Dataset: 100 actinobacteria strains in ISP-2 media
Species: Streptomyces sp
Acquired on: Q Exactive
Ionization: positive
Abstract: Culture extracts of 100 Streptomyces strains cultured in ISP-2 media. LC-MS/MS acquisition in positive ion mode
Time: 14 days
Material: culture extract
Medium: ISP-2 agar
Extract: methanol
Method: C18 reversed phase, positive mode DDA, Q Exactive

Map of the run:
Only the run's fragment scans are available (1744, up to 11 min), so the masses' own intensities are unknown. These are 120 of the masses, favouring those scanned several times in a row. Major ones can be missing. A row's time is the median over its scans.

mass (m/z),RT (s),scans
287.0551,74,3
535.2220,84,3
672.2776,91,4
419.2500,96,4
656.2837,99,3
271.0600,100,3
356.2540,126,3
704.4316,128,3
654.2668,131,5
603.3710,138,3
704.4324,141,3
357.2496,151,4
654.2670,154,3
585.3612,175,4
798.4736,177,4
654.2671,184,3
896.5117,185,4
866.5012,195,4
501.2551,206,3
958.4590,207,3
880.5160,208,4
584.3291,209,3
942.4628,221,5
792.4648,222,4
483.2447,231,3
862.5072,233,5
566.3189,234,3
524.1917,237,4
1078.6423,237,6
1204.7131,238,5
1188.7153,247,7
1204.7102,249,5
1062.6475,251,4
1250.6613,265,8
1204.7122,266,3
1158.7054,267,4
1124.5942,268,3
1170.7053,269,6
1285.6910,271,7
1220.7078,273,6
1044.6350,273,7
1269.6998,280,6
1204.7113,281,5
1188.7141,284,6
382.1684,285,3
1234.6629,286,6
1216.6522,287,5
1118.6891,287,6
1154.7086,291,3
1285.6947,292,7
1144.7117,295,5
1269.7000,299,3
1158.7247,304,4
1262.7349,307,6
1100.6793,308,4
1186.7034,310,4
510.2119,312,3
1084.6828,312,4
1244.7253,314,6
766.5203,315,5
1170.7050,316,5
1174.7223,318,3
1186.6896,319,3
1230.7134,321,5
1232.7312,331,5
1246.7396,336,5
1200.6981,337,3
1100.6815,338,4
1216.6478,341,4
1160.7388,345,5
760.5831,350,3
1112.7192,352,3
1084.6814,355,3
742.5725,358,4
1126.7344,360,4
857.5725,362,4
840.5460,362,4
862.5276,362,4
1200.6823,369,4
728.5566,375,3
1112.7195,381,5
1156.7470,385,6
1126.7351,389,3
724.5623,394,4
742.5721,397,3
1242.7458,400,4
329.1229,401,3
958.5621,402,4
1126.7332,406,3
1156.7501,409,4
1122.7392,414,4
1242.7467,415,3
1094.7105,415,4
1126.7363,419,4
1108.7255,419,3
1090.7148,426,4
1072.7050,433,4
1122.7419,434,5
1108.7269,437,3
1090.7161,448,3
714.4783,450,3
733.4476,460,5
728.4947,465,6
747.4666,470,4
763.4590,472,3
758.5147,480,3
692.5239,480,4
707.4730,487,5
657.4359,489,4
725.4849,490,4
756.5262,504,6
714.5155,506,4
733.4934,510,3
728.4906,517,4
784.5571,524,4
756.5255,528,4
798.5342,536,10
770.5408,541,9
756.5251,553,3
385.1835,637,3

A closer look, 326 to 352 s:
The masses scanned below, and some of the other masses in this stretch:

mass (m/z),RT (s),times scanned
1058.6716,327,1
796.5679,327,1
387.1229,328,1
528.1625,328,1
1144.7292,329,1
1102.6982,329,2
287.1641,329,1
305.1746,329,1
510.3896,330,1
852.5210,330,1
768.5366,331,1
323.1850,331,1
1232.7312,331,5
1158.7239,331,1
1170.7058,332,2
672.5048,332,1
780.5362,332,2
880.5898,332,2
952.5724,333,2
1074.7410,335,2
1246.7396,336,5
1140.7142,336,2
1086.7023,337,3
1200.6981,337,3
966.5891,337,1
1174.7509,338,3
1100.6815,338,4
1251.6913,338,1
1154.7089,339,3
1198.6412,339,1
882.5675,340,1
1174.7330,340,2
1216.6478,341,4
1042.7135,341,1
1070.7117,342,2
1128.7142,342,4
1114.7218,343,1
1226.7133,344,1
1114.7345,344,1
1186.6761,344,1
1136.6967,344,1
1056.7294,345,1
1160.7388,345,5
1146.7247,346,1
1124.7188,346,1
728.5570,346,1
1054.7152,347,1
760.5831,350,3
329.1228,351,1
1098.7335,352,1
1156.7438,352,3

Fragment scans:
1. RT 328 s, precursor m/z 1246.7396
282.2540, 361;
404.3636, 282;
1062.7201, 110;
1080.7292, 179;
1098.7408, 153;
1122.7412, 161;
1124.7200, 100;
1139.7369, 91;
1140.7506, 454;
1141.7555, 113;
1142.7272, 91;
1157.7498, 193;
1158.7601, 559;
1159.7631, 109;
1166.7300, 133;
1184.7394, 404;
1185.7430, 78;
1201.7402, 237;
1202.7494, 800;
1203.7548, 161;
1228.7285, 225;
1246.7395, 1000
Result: Best ion formula, uncertain: C62H108N3O22+. Another ion of the same compound would help confirm this.
Annotated peaks:
  1246.7395 C62H108N3O22+ (precursor)
  1228.7285 C62H106N3O21+ (loss of H2O)
  1202.7494 C61H108N3O20+ (loss of CO2)
  1201.7402 C61H107N3O20+•
  1184.7394 C61H106N3O19+ (loss of CH2O3)
  1166.7300 C61H104N3O18+ (loss of CH4O4)
  1158.7601 C60H108N3O18+ (loss of C2O4)
  1140.7506 C60H106N3O17+ (loss of C2H2O5)
  1124.7200 C59H102N3O17+ (loss of C3H6O5)
  1122.7412 C60H104N3O16+ (loss of C2H4O6)
  1098.7408 C58H104N3O16+ (loss of C4H4O6)
  1062.7201 C58H100N3O14+ (loss of C4H8O8)
  404.3636 C25H46N3O+
  282.2540 C16H32N3O+

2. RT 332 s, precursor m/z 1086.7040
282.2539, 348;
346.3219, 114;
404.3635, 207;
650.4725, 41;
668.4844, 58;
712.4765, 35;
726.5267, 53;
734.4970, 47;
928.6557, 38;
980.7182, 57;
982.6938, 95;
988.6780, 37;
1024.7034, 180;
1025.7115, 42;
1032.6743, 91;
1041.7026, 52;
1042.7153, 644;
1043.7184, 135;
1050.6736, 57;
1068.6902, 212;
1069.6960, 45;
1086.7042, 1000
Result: Best ion formula, uncertain: C56H100N3O17+. Another ion of the same compound would help confirm this.
Annotated peaks:
  1086.7042 C56H100N3O17+ (precursor)
  1068.6902 C56H98N3O16+ (loss of H2O)
  1042.7153 C55H100N3O15+ (loss of CO2)
  1032.6743 C56H94N3O14+ (loss of 3 H2O)
  1024.7034 C55H98N3O14+ (loss of CH2O3)
  982.6938 C53H96N3O13+ (loss of C3H4O4)
  980.7182 C54H98N3O12+ (loss of C2H2O5)
  928.6557 C47H94NO16+ (loss of C9H6N2O)
  734.4970 C40H68N3O9+
  726.5267 C39H72N3O9+
  712.4765 C37H66N3O10+
  668.4844 C36H66N3O8+
  650.4725 C36H64N3O7+
  404.3635 C25H46N3O+
  346.3219 C22H40N3+
  282.2539 C16H32N3O+

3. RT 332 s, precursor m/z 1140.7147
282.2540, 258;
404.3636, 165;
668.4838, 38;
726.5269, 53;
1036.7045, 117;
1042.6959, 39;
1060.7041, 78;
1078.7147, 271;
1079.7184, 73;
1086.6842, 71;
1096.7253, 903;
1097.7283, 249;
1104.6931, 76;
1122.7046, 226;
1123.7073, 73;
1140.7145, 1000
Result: Best ion formula, uncertain: C64H102NO16+. A better scan would help confirm this.
Annotated peaks:
  1140.7145 C64H102NO16+ (precursor)
  1122.7046 C64H100NO15+ (loss of H2O)
  1096.7253 C63H102NO14+ (loss of CO2)
  1042.6959 C63H96NO11+
  404.3636 C27H48O2+•

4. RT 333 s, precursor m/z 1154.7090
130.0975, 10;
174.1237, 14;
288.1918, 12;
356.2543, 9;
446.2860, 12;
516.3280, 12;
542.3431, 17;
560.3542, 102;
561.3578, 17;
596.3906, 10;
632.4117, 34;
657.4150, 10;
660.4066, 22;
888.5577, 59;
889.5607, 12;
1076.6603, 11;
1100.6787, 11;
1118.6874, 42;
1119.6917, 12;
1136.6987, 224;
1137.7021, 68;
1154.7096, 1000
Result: Best ion formula, uncertain: C63H100N3O16+.
Annotated peaks:
  1154.7096 C63H100N3O16+ (precursor)
  1136.6987 C63H98N3O15+ (loss of H2O)
  1118.6874 C63H96N3O14+ (loss of 2 H2O)
  1100.6787 C63H94N3O13+ (loss of 3 H2O)
  1076.6603 C57H94N3O16+ (loss of C6H6)
  888.5577 C48H78N3O12+
  660.4066 C32H58N3O11+
  356.2543 C18H34N3O4+
  288.1918 C13H26N3O4+
  174.1237 C7H16N3O2+
  130.0975 C5H12N3O+

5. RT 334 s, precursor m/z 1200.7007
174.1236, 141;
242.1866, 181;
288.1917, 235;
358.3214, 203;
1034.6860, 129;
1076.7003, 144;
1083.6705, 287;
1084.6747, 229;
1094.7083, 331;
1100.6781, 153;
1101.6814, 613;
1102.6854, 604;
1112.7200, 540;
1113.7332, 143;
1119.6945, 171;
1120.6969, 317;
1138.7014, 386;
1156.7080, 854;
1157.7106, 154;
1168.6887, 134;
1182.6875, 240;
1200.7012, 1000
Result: Best ion formula, uncertain: C60H102N3O21+.
Annotated peaks:
  1200.7012 C60H102N3O21+ (precursor)
  1182.6875 C60H100N3O20+ (loss of H2O)
  1156.7080 C59H102N3O19+ (loss of CO2)
  1138.7014 C59H100N3O18+ (loss of CH2O3)
  1112.7200 C58H102N3O17+ (loss of C2O4)
  1101.6814 C57H99NO19+•
  1094.7083 C58H100N3O16+ (loss of C2H2O5)
  1076.7003 C58H98N3O15+ (loss of C2H4O6)
  358.3214 C23H40N3+
  288.1917 C13H26N3O4+
  242.1866 C12H24N3O2+
  174.1236 C7H16N3O2+

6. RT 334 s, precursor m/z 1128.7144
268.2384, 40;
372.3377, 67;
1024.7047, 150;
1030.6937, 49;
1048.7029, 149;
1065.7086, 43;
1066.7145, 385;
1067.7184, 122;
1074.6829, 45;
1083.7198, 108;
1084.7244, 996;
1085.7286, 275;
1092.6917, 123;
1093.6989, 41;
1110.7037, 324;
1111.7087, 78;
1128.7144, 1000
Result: Likely formula C58H101N3O18 ([M+H]+, ion C58H102N3O18+).
Annotated peaks:
  1128.7144 C58H102N3O18+ (precursor)
  1110.7037 C58H100N3O17+ (loss of H2O)
  1092.6917 C58H98N3O16+ (loss of 2 H2O)
  1084.7244 C57H102N3O16+ (loss of CO2)
  1083.7198 C57H101N3O16+•
  1074.6829 C58H96N3O15+ (loss of 3 H2O)
  1066.7145 C57H100N3O15+ (loss of CH2O3)
  1048.7029 C57H98N3O14+ (loss of CH4O4)
  1030.6937 C57H96N3O13+
  1024.7047 C55H98N3O14+ (loss of C3H4O4)
  372.3377 C24H42N3+
  268.2384 C15H30N3O+

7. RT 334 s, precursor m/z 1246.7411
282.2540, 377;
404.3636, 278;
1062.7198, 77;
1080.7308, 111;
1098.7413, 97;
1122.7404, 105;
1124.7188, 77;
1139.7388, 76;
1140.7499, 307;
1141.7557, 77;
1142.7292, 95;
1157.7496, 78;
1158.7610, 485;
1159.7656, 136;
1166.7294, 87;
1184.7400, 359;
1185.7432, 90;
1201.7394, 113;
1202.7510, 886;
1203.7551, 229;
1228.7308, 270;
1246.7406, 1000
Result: Best ion formula, uncertain: C62H108N3O22+. Another ion of the same compound would help confirm this.
Annotated peaks:
  1246.7406 C62H108N3O22+ (precursor)
  1228.7308 C62H106N3O21+ (loss of H2O)
  1202.7510 C61H108N3O20+ (loss of CO2)
  1184.7400 C61H106N3O19+ (loss of CH2O3)
  1166.7294 C61H104N3O18+ (loss of CH4O4)
  1158.7610 C60H108N3O18+ (loss of C2O4)
  1142.7292 C59H104N3O18+ (loss of C3H4O4)
  1140.7499 C60H106N3O17+ (loss of C2H2O5)
  1124.7188 C59H102N3O17+ (loss of C3H6O5)
  1122.7404 C60H104N3O16+ (loss of C2H4O6)
  1098.7413 C58H104N3O16+ (loss of C4H4O6)
  1080.7308 C58H102N3O15+ (loss of C4H6O7)
  1062.7198 C58H100N3O14+ (loss of C4H8O8)
  404.3636 C25H46N3O+
  282.2540 C16H32N3O+

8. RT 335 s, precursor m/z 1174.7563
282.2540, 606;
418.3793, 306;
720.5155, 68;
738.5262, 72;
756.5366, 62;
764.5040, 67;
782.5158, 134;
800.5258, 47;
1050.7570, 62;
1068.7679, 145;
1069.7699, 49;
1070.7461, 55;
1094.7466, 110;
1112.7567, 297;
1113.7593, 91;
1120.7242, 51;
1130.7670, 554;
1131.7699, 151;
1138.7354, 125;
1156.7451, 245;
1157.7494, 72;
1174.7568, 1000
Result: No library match. No formula scored well. Mass differences fit H2O to 1156.7451, 2 H2O to 1138.7354, CO2 to 1130.7670.

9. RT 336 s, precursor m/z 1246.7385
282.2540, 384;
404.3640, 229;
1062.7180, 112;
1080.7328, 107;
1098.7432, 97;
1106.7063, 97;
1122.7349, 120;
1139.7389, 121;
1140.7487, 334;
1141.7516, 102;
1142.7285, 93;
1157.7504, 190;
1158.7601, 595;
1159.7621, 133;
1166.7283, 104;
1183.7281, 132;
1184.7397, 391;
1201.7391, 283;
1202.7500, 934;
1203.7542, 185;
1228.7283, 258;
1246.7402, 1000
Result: Best ion formula, uncertain: C62H108N3O22+. Another ion of the same compound would help confirm this.
Annotated peaks:
  1246.7402 C62H108N3O22+ (precursor)
  1228.7283 C62H106N3O21+ (loss of H2O)
  1202.7500 C61H108N3O20+ (loss of CO2)
  1184.7397 C61H106N3O19+ (loss of CH2O3)
  1158.7601 C60H108N3O18+ (loss of C2O4)
  1157.7504 C60H107N3O18+•
  1098.7432 C58H104N3O16+ (loss of C4H4O6)
  404.3640 C25H46N3O+
  282.2540 C16H32N3O+

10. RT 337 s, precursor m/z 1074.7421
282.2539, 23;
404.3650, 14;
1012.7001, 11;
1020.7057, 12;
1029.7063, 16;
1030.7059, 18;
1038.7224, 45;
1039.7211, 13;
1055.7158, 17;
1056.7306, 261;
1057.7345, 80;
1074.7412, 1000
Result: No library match. No formula scored well. Mass differences fit H2O to 1056.7306, 2 H2O to 1038.7224.

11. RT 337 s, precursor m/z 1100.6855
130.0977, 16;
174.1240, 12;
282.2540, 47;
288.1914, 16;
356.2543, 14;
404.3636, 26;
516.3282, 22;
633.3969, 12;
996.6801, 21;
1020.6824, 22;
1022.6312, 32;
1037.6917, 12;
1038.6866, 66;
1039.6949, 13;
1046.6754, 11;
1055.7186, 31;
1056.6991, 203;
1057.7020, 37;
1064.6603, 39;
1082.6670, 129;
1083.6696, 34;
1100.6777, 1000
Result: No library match. No formula scored well. Mass differences fit CO2 to 1056.6991. By mass alone: 174.1240 C7H16N3O2+, 130.0977 C5H12N3O+.

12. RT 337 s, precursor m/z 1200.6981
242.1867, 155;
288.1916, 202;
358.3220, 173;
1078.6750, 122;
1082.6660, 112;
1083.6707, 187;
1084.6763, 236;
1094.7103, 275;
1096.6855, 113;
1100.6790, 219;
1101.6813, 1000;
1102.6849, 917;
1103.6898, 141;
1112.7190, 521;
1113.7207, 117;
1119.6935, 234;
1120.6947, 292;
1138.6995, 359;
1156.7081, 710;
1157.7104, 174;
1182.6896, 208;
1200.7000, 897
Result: Best ion formula, uncertain: C60H102N3O21+.
Annotated peaks:
  1200.7000 C60H102N3O21+ (precursor)
  1182.6896 C60H100N3O20+ (loss of H2O)
  1156.7081 C59H102N3O19+ (loss of CO2)
  1138.6995 C59H100N3O18+ (loss of CH2O3)
  1112.7190 C58H102N3O17+ (loss of C2O4)
  1101.6813 C57H99NO19+•
  1094.7103 C58H100N3O16+ (loss of C2H2O5)
  1082.6660 C57H96NO18+ (loss of C3H6N2O3)
  358.3220 C23H40N3+
  288.1916 C13H26N3O4+
  242.1867 C12H24N3O2+

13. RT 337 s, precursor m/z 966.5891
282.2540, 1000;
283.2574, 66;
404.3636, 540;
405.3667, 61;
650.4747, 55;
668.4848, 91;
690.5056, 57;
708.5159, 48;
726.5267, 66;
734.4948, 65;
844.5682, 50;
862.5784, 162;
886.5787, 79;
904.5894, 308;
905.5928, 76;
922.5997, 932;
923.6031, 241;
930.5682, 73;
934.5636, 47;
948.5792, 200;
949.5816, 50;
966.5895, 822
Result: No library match. No formula scored well. Mass differences fit H2O to 948.5792, CO2 to 922.5997.

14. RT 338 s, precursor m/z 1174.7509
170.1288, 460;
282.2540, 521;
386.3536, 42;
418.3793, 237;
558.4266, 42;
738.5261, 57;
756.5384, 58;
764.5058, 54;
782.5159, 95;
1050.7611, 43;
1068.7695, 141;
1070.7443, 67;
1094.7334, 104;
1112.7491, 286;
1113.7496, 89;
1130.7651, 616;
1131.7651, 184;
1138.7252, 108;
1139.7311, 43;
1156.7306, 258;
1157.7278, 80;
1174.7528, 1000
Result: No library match. No formula scored well. Mass differences fit NH3 to 1157.7278. By mass alone: 170.1288 C8H16N3O+.

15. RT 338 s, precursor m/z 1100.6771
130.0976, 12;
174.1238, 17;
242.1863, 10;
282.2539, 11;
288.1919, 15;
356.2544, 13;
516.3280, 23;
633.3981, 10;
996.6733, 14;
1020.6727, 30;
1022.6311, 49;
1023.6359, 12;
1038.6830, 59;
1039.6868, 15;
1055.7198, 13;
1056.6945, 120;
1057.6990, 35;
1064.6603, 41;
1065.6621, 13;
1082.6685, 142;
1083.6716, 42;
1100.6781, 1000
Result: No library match. No formula scored well. Mass differences fit H2O to 1082.6685, C6H6 to 1022.6311. By mass alone: 174.1238 C7H16N3O2+, 130.0976 C5H12N3O+.

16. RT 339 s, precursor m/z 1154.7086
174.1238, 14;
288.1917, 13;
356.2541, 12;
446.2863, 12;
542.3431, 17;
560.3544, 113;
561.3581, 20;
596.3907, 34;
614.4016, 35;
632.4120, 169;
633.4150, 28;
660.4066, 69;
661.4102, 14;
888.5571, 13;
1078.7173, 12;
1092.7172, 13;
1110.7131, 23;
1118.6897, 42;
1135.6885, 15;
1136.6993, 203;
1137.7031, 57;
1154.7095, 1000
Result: Best ion formula, uncertain: C63H100N3O16+.

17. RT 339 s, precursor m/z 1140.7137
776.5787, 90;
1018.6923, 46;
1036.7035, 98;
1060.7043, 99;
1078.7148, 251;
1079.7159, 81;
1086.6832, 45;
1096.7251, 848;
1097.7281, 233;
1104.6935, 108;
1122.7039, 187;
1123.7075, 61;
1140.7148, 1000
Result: Best ion formula, uncertain: C64H102NO16+. A better scan would help confirm this.

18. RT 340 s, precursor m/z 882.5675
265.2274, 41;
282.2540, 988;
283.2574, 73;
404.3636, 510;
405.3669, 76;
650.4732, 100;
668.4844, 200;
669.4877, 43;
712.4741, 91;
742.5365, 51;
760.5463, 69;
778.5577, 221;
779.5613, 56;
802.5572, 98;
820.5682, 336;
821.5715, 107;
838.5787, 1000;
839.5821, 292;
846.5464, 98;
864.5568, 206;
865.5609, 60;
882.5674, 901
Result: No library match. No formula scored well. Mass differences fit H2O to 864.5568, CO2 to 838.5787.

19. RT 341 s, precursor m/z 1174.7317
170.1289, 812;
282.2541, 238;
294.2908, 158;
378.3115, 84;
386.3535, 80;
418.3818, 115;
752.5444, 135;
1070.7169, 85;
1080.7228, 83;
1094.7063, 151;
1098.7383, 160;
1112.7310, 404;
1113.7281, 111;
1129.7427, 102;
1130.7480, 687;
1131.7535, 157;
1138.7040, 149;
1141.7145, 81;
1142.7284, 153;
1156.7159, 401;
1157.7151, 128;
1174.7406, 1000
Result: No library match. No formula scored well. By mass alone: 170.1289 C8H16N3O+.

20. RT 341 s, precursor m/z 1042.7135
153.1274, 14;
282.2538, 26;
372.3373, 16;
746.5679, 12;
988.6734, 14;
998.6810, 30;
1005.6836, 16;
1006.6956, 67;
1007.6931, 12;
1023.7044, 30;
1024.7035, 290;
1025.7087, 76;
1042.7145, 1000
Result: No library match. No formula scored well. Mass differences fit H2O to 1024.7035, 2 H2O to 1006.6956.

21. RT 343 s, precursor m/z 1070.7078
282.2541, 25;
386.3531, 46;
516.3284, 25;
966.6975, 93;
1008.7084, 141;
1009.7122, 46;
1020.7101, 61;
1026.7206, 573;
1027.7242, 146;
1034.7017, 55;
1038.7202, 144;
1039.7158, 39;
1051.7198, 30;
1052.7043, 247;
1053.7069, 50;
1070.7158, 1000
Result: Best ion formula, uncertain: C56H100N3O16+.
Annotated peaks:
  1070.7158 C56H100N3O16+ (precursor)
  1026.7206 C55H100N3O14+ (loss of CO2)
  1008.7084 C55H98N3O13+ (loss of CH2O3)
  966.6975 C53H96N3O12+ (loss of C3H4O4)
  516.3284 C25H46N3O8+
  386.3531 C25H44N3+
  282.2541 C16H32N3O+

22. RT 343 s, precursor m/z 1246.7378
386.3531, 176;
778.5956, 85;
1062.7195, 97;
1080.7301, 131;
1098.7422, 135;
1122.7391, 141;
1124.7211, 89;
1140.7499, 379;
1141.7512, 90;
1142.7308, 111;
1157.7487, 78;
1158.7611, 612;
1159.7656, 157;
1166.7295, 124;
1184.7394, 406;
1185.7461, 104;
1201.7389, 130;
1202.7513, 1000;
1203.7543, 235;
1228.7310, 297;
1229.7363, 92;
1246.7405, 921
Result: Best ion formula, uncertain: C62H108N3O22+. Another ion of the same compound would help confirm this.
Annotated peaks:
  1246.7405 C62H108N3O22+ (precursor)
  1228.7310 C62H106N3O21+ (loss of H2O)
  1202.7513 C61H108N3O20+ (loss of CO2)
  1185.7461 C61H107N3O19+•
  1184.7394 C61H106N3O19+ (loss of CH2O3)
  1166.7295 C61H104N3O18+ (loss of CH4O4)
  1158.7611 C60H108N3O18+ (loss of C2O4)
  1142.7308 C59H104N3O18+ (loss of C3H4O4)
  1140.7499 C60H106N3O17+ (loss of C2H2O5)
  1124.7211 C59H102N3O17+ (loss of C3H6O5)
  1122.7391 C60H104N3O16+ (loss of C2H4O6)
  1098.7422 C58H104N3O16+ (loss of C4H4O6)
  1080.7301 C58H102N3O15+ (loss of C4H6O7)
  1062.7195 C58H100N3O14+ (loss of C4H8O8)
  386.3531 C25H44N3+

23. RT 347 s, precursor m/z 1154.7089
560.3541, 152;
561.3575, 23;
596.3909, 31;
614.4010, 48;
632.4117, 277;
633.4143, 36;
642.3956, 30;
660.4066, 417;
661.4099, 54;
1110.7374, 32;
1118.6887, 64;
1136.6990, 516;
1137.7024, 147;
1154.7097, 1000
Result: Best ion formula, uncertain: C63H100N3O16+.
Annotated peaks:
  1154.7097 C63H100N3O16+ (precursor)
  1136.6990 C63H98N3O15+ (loss of H2O)
  1118.6887 C63H96N3O14+ (loss of 2 H2O)
  660.4066 C32H58N3O11+
  642.3956 C32H56N3O10+

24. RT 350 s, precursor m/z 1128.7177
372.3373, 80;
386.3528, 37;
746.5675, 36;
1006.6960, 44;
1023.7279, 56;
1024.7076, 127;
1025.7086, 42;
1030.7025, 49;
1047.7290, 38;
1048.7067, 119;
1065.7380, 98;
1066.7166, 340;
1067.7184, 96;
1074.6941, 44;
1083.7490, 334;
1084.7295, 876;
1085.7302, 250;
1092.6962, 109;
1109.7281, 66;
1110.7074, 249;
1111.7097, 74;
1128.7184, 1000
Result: Likely formula C58H101N3O18 ([M+H]+, ion C58H102N3O18+).
Annotated peaks:
  1128.7184 C58H102N3O18+ (precursor)
  1110.7074 C58H100N3O17+ (loss of H2O)
  1092.6962 C58H98N3O16+ (loss of 2 H2O)
  1084.7295 C57H102N3O16+ (loss of CO2)
  1074.6941 C56H100NO18+ (loss of C2H2N2)
  1066.7166 C57H100N3O15+ (loss of CH2O3)
  1048.7067 C57H98N3O14+ (loss of CH4O4)
  1024.7076 C55H98N3O14+ (loss of C3H4O4)
  746.5675 C43H76N3O7+
  386.3528 C25H44N3+
  372.3373 C24H42N3+

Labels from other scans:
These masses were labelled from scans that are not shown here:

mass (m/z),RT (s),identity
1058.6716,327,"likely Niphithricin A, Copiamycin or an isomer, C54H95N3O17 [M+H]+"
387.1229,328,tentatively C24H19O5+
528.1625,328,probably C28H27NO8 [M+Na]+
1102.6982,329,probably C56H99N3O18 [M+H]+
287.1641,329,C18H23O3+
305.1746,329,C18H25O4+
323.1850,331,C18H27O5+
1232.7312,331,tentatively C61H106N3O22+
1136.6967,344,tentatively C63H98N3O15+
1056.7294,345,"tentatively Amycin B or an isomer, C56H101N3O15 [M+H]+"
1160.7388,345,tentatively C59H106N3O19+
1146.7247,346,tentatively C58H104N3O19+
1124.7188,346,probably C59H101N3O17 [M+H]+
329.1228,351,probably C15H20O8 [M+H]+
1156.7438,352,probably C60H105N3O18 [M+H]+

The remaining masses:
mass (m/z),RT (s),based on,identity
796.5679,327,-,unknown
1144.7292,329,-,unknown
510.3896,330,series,"likely an ethoxylated polymer, in a series with steps of C2H4O"
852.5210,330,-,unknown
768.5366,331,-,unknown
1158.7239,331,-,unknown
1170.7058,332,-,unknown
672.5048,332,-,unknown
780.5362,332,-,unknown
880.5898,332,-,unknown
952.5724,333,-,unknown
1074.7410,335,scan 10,unknown
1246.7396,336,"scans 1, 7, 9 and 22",tentatively C62H108N3O22+
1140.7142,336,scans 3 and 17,tentatively C64H102NO16+
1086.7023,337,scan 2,tentatively C56H100N3O17+
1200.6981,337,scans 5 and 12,tentatively C60H102N3O21+
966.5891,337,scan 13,unknown
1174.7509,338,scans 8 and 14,unknown
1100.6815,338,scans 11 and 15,unknown
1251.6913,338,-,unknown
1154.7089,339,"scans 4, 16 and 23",tentatively C63H100N3O16+
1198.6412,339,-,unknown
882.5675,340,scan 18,unknown
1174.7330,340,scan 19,unknown
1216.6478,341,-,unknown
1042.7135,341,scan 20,unknown
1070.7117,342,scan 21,tentatively C56H100N3O16+
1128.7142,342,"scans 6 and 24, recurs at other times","probably C58H101N3O18 [M+H]+ (perhaps background, or a peak's tail)"
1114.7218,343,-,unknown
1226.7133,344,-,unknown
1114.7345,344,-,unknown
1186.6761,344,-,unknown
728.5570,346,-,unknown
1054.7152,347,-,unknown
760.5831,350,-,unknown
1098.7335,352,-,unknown